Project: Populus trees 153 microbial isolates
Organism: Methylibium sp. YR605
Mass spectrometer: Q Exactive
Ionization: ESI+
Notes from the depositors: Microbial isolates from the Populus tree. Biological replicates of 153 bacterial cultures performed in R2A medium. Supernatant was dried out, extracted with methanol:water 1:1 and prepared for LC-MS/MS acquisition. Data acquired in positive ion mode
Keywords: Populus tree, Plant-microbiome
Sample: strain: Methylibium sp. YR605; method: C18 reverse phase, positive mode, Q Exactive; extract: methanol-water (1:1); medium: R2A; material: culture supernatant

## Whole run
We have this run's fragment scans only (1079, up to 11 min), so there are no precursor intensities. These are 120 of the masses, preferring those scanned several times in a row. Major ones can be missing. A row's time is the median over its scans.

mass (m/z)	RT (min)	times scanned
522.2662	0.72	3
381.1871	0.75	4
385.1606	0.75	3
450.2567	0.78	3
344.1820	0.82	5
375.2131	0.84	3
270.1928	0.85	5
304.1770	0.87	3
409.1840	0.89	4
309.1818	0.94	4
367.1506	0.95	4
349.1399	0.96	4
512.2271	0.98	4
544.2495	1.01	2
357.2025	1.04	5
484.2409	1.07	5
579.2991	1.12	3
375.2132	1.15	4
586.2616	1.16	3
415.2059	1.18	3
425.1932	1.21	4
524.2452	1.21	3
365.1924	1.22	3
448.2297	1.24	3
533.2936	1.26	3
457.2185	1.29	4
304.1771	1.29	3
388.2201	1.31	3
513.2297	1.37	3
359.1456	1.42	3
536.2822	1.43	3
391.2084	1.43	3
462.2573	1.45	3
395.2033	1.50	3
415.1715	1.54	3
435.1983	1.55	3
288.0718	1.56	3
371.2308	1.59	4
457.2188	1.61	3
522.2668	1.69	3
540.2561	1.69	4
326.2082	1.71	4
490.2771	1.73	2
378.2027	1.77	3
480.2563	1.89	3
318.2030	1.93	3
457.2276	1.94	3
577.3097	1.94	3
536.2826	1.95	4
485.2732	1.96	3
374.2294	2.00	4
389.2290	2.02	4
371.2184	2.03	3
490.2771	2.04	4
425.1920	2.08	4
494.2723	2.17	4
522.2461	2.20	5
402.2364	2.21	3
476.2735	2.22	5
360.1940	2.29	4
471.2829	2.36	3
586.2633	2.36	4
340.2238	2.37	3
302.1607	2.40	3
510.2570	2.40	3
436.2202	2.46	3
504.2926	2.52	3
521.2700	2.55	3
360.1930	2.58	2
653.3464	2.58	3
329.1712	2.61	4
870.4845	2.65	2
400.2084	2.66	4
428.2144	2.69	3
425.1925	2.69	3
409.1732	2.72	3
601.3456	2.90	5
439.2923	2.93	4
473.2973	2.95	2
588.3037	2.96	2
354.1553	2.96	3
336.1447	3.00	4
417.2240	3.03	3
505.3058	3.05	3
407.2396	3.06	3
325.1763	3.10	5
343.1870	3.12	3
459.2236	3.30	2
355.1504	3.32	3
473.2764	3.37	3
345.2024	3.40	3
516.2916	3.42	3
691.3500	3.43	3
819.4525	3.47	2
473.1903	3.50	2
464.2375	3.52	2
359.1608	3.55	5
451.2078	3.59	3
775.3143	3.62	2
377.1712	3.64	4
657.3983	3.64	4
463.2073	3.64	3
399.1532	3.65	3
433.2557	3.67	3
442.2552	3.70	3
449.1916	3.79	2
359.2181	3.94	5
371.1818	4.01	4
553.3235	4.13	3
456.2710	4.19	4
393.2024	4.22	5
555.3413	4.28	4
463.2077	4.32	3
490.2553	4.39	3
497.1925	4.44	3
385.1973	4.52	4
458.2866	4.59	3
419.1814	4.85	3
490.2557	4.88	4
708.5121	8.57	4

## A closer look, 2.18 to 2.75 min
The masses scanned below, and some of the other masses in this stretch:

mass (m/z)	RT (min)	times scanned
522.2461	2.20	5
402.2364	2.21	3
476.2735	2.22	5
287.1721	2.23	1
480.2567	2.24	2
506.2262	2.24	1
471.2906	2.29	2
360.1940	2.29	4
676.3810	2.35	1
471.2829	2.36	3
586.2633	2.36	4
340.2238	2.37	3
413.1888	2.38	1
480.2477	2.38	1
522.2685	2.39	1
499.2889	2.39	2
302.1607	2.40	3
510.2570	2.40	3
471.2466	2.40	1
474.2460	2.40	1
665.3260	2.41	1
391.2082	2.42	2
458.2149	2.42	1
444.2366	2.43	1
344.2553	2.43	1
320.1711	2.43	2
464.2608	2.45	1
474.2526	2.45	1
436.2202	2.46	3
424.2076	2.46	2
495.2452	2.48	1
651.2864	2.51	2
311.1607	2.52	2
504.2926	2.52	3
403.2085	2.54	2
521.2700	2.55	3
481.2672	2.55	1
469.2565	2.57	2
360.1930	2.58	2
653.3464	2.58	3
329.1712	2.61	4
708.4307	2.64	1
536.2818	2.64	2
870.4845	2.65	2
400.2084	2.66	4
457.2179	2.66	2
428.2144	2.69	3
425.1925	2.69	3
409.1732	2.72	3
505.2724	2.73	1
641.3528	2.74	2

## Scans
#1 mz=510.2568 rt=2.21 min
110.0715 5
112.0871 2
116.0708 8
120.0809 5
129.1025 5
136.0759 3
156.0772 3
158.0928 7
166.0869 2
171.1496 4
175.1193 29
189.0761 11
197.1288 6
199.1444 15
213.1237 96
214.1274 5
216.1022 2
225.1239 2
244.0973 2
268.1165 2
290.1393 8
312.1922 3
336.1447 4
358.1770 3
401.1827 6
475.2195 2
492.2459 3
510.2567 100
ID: Low-mass fragments fit 158.0928 C6H12N3O2+, 116.0708 C5H10NO2+, 110.0715 C5H8N3+. Tentative formulas, best first: C23H36N5O8+, score 0.26. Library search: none.

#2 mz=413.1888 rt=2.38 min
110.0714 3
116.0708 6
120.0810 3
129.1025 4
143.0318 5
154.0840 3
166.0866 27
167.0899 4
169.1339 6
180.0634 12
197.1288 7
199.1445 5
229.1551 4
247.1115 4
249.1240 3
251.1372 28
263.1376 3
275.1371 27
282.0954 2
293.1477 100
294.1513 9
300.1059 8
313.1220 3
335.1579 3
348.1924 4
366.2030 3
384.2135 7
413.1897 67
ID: Ion C17H30N2NaO8+, likely [M+Na]+ of C17H30N2O8; structure open. This scan alone may not settle the call.
Peak assignments: 116.0708 = C5H10NO2+; 143.0318 = C4H8NaO4+; 166.0866 = C9H12NO2+; 169.1339 = C9H17N2O+; 180.0634 = C7H11NNaO3+; 197.1288 = C10H17N2O2+; 199.1445 = C10H19N2O2+; 251.1372 = C11H20N2NaO3+; 275.1371 = C13H20N2NaO3+; 293.1477 = C13H22N2NaO4+; 300.1059 = C11H19NNaO7+; 413.1897 = precursor

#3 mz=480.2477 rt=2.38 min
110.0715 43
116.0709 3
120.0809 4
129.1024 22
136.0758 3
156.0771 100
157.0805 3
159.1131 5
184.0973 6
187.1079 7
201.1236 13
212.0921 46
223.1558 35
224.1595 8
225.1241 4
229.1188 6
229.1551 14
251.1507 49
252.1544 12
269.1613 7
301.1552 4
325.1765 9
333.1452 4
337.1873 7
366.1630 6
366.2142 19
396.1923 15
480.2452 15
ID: Tentative composition C22H34N5O7+.
Peak assignments: 110.0715 = C5H8N3+; 156.0771 = C6H10N3O2+; 159.1131 = C7H15N2O2+; 184.0973 = C9H14NO3+; 187.1079 = C8H15N2O3+; 201.1236 = C9H17N2O3+; 212.0921 = C10H14NO4+; 223.1558 = C11H19N4O+; 229.1188 = C10H17N2O4+; 229.1551 = C11H21N2O3+; 251.1507 = C12H19N4O2+; 269.1613 = C12H21N4O3+; 325.1765 = C16H25N2O5+; 333.1452 = C17H21N2O5+; 337.1873 = C16H25N4O4+; 366.2142 = C17H28N5O4+; 480.2452 = precursor

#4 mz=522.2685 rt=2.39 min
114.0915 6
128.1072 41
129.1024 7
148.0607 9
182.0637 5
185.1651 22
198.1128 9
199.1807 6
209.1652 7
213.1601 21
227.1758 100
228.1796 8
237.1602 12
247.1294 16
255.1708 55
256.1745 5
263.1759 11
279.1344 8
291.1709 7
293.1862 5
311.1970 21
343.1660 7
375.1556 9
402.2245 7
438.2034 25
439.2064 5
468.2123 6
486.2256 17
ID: Low-mass fragments fit 148.0607 C5H10NO4+, 128.1072 C7H14NO+, 114.0915 C6H12NO+. Formula: undetermined. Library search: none.

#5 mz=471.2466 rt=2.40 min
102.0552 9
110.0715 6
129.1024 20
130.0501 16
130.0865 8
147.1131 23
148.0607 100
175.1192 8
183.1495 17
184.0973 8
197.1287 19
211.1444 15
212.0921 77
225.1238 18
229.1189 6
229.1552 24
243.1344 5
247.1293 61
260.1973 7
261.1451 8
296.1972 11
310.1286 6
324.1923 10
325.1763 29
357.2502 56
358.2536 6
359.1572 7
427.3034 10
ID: Ion C21H35N4O8+, likely [M+H]+ of C21H34N4O8; structure open.
Peak assignments: 102.0552 = C4H8NO2+; 110.0715 = C5H8N3+; 130.0501 = C5H8NO3+; 130.0865 = C6H12NO2+; 147.1131 = C6H15N2O2+; 148.0607 = C5H10NO4+; 175.1192 = C6H15N4O2+; 183.1495 = C10H19N2O+; 184.0973 = C9H14NO3+; 197.1287 = C10H17N2O2+; 211.1444 = C11H19N2O2+; 212.0921 = C10H14NO4+; 225.1238 = C11H17N2O3+; 229.1189 = C10H17N2O4+; 229.1552 = C11H21N2O3+; 243.1344 = C11H19N2O4+; 247.1293 = C10H19N2O5+; 260.1973 = C12H26N3O3+; 261.1451 = C11H21N2O5+; 296.1972 = C15H26N3O3+; 310.1286 = C15H20NO6+; 324.1923 = C16H26N3O4+; 325.1763 = C16H25N2O5+; 357.2502 = C17H33N4O4+; 359.1572 = C14H23N4O7+

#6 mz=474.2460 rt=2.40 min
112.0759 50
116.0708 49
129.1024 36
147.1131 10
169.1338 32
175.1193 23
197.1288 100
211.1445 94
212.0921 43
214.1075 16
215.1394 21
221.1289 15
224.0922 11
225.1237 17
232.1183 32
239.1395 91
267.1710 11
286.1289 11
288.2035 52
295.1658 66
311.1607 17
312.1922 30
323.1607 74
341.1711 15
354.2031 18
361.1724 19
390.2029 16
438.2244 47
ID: Ion C21H36N3O9+, likely [M+H]+ of C21H35N3O9; structure open.
Peak assignments: 112.0759 = C6H10NO+; 116.0708 = C5H10NO2+; 147.1131 = C6H15N2O2+; 169.1338 = C9H17N2O+; 197.1288 = C10H17N2O2+; 211.1445 = C11H19N2O2+; 212.0921 = C10H14NO4+; 214.1075 = C10H16NO4+; 215.1394 = C10H19N2O3+; 221.1289 = C12H17N2O2+; 224.0922 = C11H14NO4+; 225.1237 = C11H17N2O3+; 232.1183 = C10H18NO5+; 239.1395 = C12H19N2O3+; 267.1710 = C14H23N2O3+; 286.1289 = C13H20NO6+; 295.1658 = C15H23N2O4+; 311.1607 = C15H23N2O5+; 312.1922 = C15H26N3O4+; 323.1607 = C16H23N2O5+; 341.1711 = C16H25N2O6+; 354.2031 = C17H28N3O5+; 361.1724 = C16H27NO8+•; 390.2029 = C20H28N3O5+; 438.2244 = C21H32N3O7+ (2 H2O lost)

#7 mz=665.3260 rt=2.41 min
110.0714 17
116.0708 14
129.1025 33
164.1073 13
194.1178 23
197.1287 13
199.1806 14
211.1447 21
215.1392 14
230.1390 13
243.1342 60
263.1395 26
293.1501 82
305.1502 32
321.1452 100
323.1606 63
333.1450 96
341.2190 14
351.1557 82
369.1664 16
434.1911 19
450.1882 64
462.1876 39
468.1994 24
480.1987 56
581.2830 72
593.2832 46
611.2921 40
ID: Neutral losses: C12H20O10 to 341.2190. Low-mass fragments fit 164.1073 C10H14NO+, 116.0708 C5H10NO2+, 110.0714 C5H8N3+. Commonly read as 110.0714 (histidine immonium), though other structures fit. Formula: undetermined. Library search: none.

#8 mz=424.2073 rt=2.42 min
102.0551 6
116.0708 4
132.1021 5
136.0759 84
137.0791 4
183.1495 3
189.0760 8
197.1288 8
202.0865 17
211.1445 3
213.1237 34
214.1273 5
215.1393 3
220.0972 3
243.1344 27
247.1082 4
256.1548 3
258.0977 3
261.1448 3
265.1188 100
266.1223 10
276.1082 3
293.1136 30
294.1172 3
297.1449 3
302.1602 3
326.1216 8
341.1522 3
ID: Tentatively Tyr-Leu-Glu, CC(C)CC(NC(=O)C(N)Cc1ccc(O)cc1)C(=O)NC(CCC(=O)O)C(=O)O or a related isomer (C20H29N3O7, [M+H]+).
Peak assignments: 102.0551 = C4H8NO2+; 116.0708 = C5H10NO2+; 132.1021 = C6H14NO2+; 136.0759 = C8H10NO+; 189.0760 = C8H13O5+; 197.1288 = C10H17N2O2+; 202.0865 = C12H12NO2+; 213.1237 = C10H17N2O3+; 243.1344 = C11H19N2O4+; 247.1082 = C13H15N2O3+; 265.1188 = C13H17N2O4+; 293.1136 = C14H17N2O5+

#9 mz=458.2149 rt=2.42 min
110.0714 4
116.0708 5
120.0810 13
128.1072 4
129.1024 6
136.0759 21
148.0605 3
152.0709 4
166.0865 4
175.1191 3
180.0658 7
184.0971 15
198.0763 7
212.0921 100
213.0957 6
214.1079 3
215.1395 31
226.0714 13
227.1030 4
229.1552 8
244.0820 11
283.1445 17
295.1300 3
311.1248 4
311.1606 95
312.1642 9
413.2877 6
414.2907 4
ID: Ion C20H32N3O9+, likely [M+H]+ of C20H31N3O9; structure open.
Peak assignments: 116.0708 = C5H10NO2+; 136.0759 = C8H10NO+; 180.0658 = C9H10NO3+; 184.0971 = C9H14NO3+; 198.0763 = C9H12NO4+; 212.0921 = C10H14NO4+; 215.1395 = C10H19N2O3+; 226.0714 = C10H12NO5+; 229.1552 = C11H21N2O3+; 244.0820 = C10H14NO6+; 283.1445 = C17H19N2O2+; 311.1248 = C14H19N2O6+; 311.1606 = C15H23N2O5+

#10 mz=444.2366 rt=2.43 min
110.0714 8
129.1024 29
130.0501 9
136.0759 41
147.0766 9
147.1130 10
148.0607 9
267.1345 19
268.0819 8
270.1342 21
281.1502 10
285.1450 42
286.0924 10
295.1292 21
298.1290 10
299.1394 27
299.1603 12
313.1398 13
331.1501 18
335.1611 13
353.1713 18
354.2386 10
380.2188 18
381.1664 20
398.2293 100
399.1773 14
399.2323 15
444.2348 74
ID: Likely calcium adduct ion: CaC17H39N3O6Na+.

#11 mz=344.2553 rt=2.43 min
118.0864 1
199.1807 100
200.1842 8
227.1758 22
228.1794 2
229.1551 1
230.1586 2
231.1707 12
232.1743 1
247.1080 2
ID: Ion C17H34N3O4+, likely [M+H]+ of C17H33N3O4; structure open.
Peak assignments: 199.1807 = C11H23N2O+; 227.1758 = C12H23N2O2+; 231.1707 = C11H23N2O3+
Structure candidates for C17H33N3O4 [M+H]+, most likely first: Leu-Leu-Val, CC(C)CC(N)C(=O)NC(CC(C)C)C(=O)NC(C(=O)O)C(C)C (0.05); Ile-Ile-Val, CCC(C)C(N)C(=O)NC(C(=O)NC(C(=O)O)C(C)C)C(C)CC (0.05); Ile-Leu-Val, CCC(C)C(N)C(=O)NC(CC(C)C)C(=O)NC(C(=O)O)C(C)C (0.04); Leu-Ile-Val, CCC(C)C(NC(=O)C(N)CC(C)C)C(=O)NC(C(=O)O)C(C)C (0.03); none of these (0.83)

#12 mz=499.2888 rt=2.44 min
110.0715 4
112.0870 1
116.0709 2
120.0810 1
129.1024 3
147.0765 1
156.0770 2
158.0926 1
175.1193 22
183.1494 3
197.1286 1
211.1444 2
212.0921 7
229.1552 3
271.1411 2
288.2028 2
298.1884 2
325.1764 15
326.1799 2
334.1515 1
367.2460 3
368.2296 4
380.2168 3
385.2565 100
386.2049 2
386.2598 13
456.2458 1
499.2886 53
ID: Tentative composition C22H39N6O7+.
Peak assignments: 175.1193 = C6H15N4O2+; 212.0921 = C10H14NO4+; 325.1764 = C16H25N2O5+; 385.2565 = C17H33N6O4+; 499.2886 = precursor

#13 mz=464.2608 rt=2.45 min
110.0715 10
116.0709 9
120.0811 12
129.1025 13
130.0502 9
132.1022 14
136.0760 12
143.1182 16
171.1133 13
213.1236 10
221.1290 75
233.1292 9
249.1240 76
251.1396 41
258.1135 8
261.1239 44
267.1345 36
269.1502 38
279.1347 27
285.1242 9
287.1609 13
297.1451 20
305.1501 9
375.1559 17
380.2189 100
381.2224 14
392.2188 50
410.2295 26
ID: Tentative composition C20H38N3O9+. Another ion of the same compound would help confirm this.
Peak assignments: 110.0715 = C5H8N3+; 116.0709 = C5H10NO2+; 130.0502 = C5H8NO3+; 132.1022 = C6H14NO2+; 136.0760 = C8H10NO+; 143.1182 = C7H15N2O+; 171.1133 = C8H15N2O2+; 213.1236 = C10H17N2O3+; 221.1290 = C12H17N2O2+; 233.1292 = C13H17N2O2+; 249.1240 = C13H17N2O3+; 251.1396 = C13H19N2O3+; 269.1502 = C13H21N2O4+; 287.1609 = C13H23N2O5+; 380.2189 = C19H30N3O5+; 392.2188 = C20H30N3O5+; 410.2295 = C20H32N3O6+ (3 H2O lost)

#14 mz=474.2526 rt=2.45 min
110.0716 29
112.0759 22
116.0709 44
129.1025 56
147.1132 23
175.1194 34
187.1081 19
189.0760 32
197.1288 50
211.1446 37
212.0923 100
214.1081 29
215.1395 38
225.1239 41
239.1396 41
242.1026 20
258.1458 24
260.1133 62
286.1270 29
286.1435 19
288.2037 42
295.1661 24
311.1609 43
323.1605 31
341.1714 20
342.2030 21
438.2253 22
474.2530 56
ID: Low-mass fragments fit 147.1132 C6H15N2O2+, 116.0709 C5H10NO2+, 112.0759 C6H10NO+, 110.0716 C5H8N3+. Commonly read as 110.0716 (histidine immonium), though other structures fit. Formula: undetermined. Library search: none.

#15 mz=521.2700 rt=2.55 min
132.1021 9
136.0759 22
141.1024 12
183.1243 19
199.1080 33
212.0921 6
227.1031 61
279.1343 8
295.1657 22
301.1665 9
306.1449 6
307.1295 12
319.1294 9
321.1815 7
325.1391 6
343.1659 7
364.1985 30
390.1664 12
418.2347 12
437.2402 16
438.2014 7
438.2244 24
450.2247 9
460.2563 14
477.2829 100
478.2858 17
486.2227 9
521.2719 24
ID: Tentative composition C23H41N2O11+. This scan alone may not settle the call.
Peak assignments: 132.1021 = C6H14NO2+; 136.0759 = C8H10NO+; 141.1024 = C7H13N2O+; 199.1080 = C9H15N2O3+; 212.0921 = C10H14NO4+; 227.1031 = C10H15N2O4+; 279.1343 = C14H19N2O4+; 295.1657 = C15H23N2O4+; 390.1664 = C21H26O7+•; 437.2402 = C20H37O10+ (C3H4N2O lost); 460.2563 = C22H38NO9+ (CH3NO2 lost); 477.2829 = C22H41N2O9+ (CO2 lost); 521.2719 = precursor

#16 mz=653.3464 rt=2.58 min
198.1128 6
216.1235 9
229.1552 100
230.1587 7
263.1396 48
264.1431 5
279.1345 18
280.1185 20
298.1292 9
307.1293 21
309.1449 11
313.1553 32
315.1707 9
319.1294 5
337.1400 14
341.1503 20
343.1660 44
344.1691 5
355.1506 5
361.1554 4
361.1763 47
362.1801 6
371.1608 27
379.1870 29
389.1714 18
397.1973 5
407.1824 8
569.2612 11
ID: Tentative formulas, best first: C33H53N2O9S+, score 0.30. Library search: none.

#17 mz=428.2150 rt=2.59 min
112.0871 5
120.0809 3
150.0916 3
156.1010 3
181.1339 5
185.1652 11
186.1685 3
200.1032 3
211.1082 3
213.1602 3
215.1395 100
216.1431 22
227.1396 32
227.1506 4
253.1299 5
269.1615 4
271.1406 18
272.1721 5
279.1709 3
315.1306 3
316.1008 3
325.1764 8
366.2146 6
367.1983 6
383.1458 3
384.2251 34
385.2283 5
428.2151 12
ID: Tentative composition C21H31N3NaO5+. Another ion of the same compound would help confirm this.
Peak assignments: 112.0871 = C5H10N3+; 181.1339 = C10H17N2O+; 185.1652 = C10H21N2O+; 215.1395 = C10H19N2O3+; 227.1396 = C11H19N2O3+; 271.1406 = C13H21NO5+•; 366.2146 = C20H29N3NaO2+ (CH2O3 lost); 367.1983 = C20H28N2NaO3+ (CH3NO2 lost); 384.2251 = C20H31N3NaO3+ (CO2 lost); 428.2151 = precursor

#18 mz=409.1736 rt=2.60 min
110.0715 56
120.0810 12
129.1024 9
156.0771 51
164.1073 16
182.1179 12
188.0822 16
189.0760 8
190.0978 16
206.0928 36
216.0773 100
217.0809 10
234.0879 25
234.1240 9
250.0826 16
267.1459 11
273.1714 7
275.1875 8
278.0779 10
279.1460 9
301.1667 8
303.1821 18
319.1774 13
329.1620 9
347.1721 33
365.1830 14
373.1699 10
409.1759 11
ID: Neutral losses: CO2 to 365.1830. Low-mass fragments fit 164.1073 C10H14NO+, 156.0771 C6H10N3O2+, 110.0715 C5H8N3+. Commonly read as 110.0715 (histidine immonium), though other structures fit. Formula: undetermined. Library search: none.

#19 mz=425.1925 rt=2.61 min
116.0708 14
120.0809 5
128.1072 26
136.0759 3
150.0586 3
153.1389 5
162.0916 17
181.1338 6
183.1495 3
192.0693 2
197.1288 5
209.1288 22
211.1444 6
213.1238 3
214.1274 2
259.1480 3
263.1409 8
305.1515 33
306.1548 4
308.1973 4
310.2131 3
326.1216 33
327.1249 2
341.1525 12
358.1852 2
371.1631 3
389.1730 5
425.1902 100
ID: Ion C20H29N2O8+, likely [M+H]+ of C20H28N2O8; structure open.
Peak assignments: 116.0708 = C5H10NO2+; 128.1072 = C7H14NO+; 136.0759 = C8H10NO+; 153.1389 = C9H17N2+; 162.0916 = C10H12NO+; 181.1338 = C10H17N2O+; 183.1495 = C10H19N2O+; 197.1288 = C10H17N2O2+; 209.1288 = C11H17N2O2+; 211.1444 = C11H19N2O2+; 213.1238 = C10H17N2O3+; 308.1973 = C18H28O4+•; 358.1852 = C17H28NO7+ (C3HNO lost); 425.1902 = precursor

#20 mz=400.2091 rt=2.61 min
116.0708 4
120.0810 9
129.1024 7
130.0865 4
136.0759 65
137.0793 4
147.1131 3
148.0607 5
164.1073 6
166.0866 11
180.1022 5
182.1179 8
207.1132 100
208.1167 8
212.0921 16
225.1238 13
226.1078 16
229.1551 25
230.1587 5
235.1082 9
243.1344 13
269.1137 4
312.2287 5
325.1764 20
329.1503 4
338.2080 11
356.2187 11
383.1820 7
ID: Ion C18H30N3O7+, likely [M+H]+ of C18H29N3O7; structure open. This scan alone may not settle the call.
Peak assignments: 116.0708 = C5H10NO2+; 130.0865 = C6H12NO2+; 136.0759 = C8H10NO+; 148.0607 = C5H10NO4+; 164.1073 = C10H14NO+; 166.0866 = C9H12NO2+; 180.1022 = C10H14NO2+; 182.1179 = C10H16NO2+; 207.1132 = C11H15N2O2+; 212.0921 = C10H14NO4+; 225.1238 = C11H17N2O3+; 226.1078 = C11H16NO4+; 229.1551 = C11H21N2O3+; 235.1082 = C12H15N2O3+; 243.1344 = C11H19N2O4+; 312.2287 = C16H30N3O3+ (C2O4 lost); 325.1764 = C16H25N2O5+ (C2H5NO2 lost); 338.2080 = C17H28N3O4+ (CH2O3 lost); 356.2187 = C17H30N3O5+ (CO2 lost); 383.1820 = C18H27N2O7+ (NH3 lost)

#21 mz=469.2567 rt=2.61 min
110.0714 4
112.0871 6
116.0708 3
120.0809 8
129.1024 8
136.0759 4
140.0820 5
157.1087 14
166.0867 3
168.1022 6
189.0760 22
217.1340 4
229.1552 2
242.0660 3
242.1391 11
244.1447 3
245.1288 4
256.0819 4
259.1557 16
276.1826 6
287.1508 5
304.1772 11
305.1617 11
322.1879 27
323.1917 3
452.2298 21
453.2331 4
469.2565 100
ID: Tentatively Arg-Phe-Phe, NC(N)=NCCCC(N)C(=O)NC(Cc1ccccc1)C(=O)NC(Cc1ccccc1)C(=O)O or a related isomer (C24H32N6O4, [M+H]+). Likely class: Polypeptides.
Peak assignments: 110.0714 = C5H8N3+; 112.0871 = C5H10N3+; 116.0708 = C5H10NO2+; 136.0759 = C8H10NO+; 140.0820 = C6H10N3O+; 157.1087 = C6H13N4O+; 166.0867 = C9H12NO2+; 168.1022 = C9H14NO2+; 217.1340 = C13H17N2O+; 229.1552 = C11H21N2O3+; 242.1391 = C12H20NO4+; 245.1288 = C14H17N2O2+; 259.1557 = C14H19N4O+; 276.1826 = C14H22N5O+; 287.1508 = C15H19N4O2+; 304.1772 = C15H22N5O2+; 305.1617 = C15H21N4O3+; 322.1879 = C15H24N5O3+; 452.2298 = C24H30N5O4+ (NH3 lost); 469.2565 = precursor
Structure candidates for C24H32N6O4 [M+H]+, most likely first: Arg-Phe-Phe, NC(N)=NCCCC(N)C(=O)NC(Cc1ccccc1)C(=O)NC(Cc1ccccc1)C(=O)O (0.37); Phe-Arg-Phe, NC(N)=NCCCC(NC(=O)C(N)Cc1ccccc1)C(=O)NC(Cc1ccccc1)C(=O)O (0.03); none of these (0.60)

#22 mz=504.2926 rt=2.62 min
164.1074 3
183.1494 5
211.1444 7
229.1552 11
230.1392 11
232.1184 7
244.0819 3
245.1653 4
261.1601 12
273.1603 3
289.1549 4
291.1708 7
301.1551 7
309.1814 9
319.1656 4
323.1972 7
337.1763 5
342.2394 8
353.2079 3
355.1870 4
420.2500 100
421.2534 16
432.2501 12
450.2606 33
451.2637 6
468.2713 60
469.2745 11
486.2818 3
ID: Neutral losses: 2 H2O to 468.2713, 3 H2O to 450.2606. Tentative formulas, best first: C23H42N3O9+, score 0.18. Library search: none.

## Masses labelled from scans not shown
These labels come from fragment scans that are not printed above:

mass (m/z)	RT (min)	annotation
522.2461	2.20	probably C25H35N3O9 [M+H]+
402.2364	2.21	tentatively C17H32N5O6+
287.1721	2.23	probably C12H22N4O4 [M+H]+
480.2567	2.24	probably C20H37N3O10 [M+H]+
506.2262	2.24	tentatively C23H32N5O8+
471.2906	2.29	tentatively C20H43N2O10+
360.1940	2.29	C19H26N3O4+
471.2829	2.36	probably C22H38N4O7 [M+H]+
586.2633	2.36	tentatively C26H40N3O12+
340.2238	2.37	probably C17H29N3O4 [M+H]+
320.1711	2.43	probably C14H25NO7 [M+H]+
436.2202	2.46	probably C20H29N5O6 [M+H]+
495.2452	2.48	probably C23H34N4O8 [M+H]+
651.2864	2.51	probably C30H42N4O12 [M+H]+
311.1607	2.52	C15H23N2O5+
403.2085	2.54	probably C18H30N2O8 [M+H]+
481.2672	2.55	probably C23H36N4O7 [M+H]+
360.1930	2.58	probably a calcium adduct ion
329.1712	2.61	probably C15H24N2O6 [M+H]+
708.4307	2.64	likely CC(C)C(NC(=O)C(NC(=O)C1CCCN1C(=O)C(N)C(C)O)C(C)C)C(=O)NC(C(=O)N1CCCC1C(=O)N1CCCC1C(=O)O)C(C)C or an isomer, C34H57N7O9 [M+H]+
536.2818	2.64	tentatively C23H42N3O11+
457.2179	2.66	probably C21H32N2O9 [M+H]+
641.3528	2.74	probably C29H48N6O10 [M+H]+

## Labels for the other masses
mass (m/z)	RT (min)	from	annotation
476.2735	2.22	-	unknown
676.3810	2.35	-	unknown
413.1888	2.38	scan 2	probably C17H30N2O8 [M+Na]+
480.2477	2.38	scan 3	tentatively C22H34N5O7+
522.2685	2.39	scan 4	unknown
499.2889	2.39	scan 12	tentatively C22H39N6O7+
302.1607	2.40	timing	probably [M+H-H2O]+ of the molecule that gives 320.1711 (C14H25NO7)
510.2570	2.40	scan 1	unknown
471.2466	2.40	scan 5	probably C21H34N4O8 [M+H]+
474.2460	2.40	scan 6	probably C21H35N3O9 [M+H]+
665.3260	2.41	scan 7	unknown
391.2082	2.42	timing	probably [M+H]+ of the molecule that gives 413.1888 (C17H30N2O8)
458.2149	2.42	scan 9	probably C20H31N3O9 [M+H]+
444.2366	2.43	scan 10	probably a calcium adduct ion
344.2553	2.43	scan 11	probably C17H33N3O4 [M+H]+
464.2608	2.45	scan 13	tentatively C20H38N3O9+
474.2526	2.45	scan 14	unknown
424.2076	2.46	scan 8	tentatively Tyr-Leu-Glu or an isomer, C20H29N3O7 [M+H]+
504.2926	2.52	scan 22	unknown
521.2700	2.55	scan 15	tentatively C23H41N2O11+
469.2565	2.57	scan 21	tentatively Arg-Phe-Phe or an isomer, C24H32N6O4 [M+H]+
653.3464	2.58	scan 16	unknown
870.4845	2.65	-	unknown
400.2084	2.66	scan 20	probably C18H29N3O7 [M+H]+
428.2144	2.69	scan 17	tentatively C21H31N3NaO5+
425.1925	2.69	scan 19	probably C20H28N2O8 [M+H]+
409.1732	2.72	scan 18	unknown
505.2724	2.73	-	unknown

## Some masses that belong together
- At 2.38 min, 2 masses probably come from one molecule, C17H30N2O8: 413.1888 [M+Na]+ and 391.2082 [M+H]+.
- At 2.43 min, 2 masses probably come from one molecule, C14H25NO7: 320.1711 [M+H]+ and 302.1607 [M+H-H2O]+.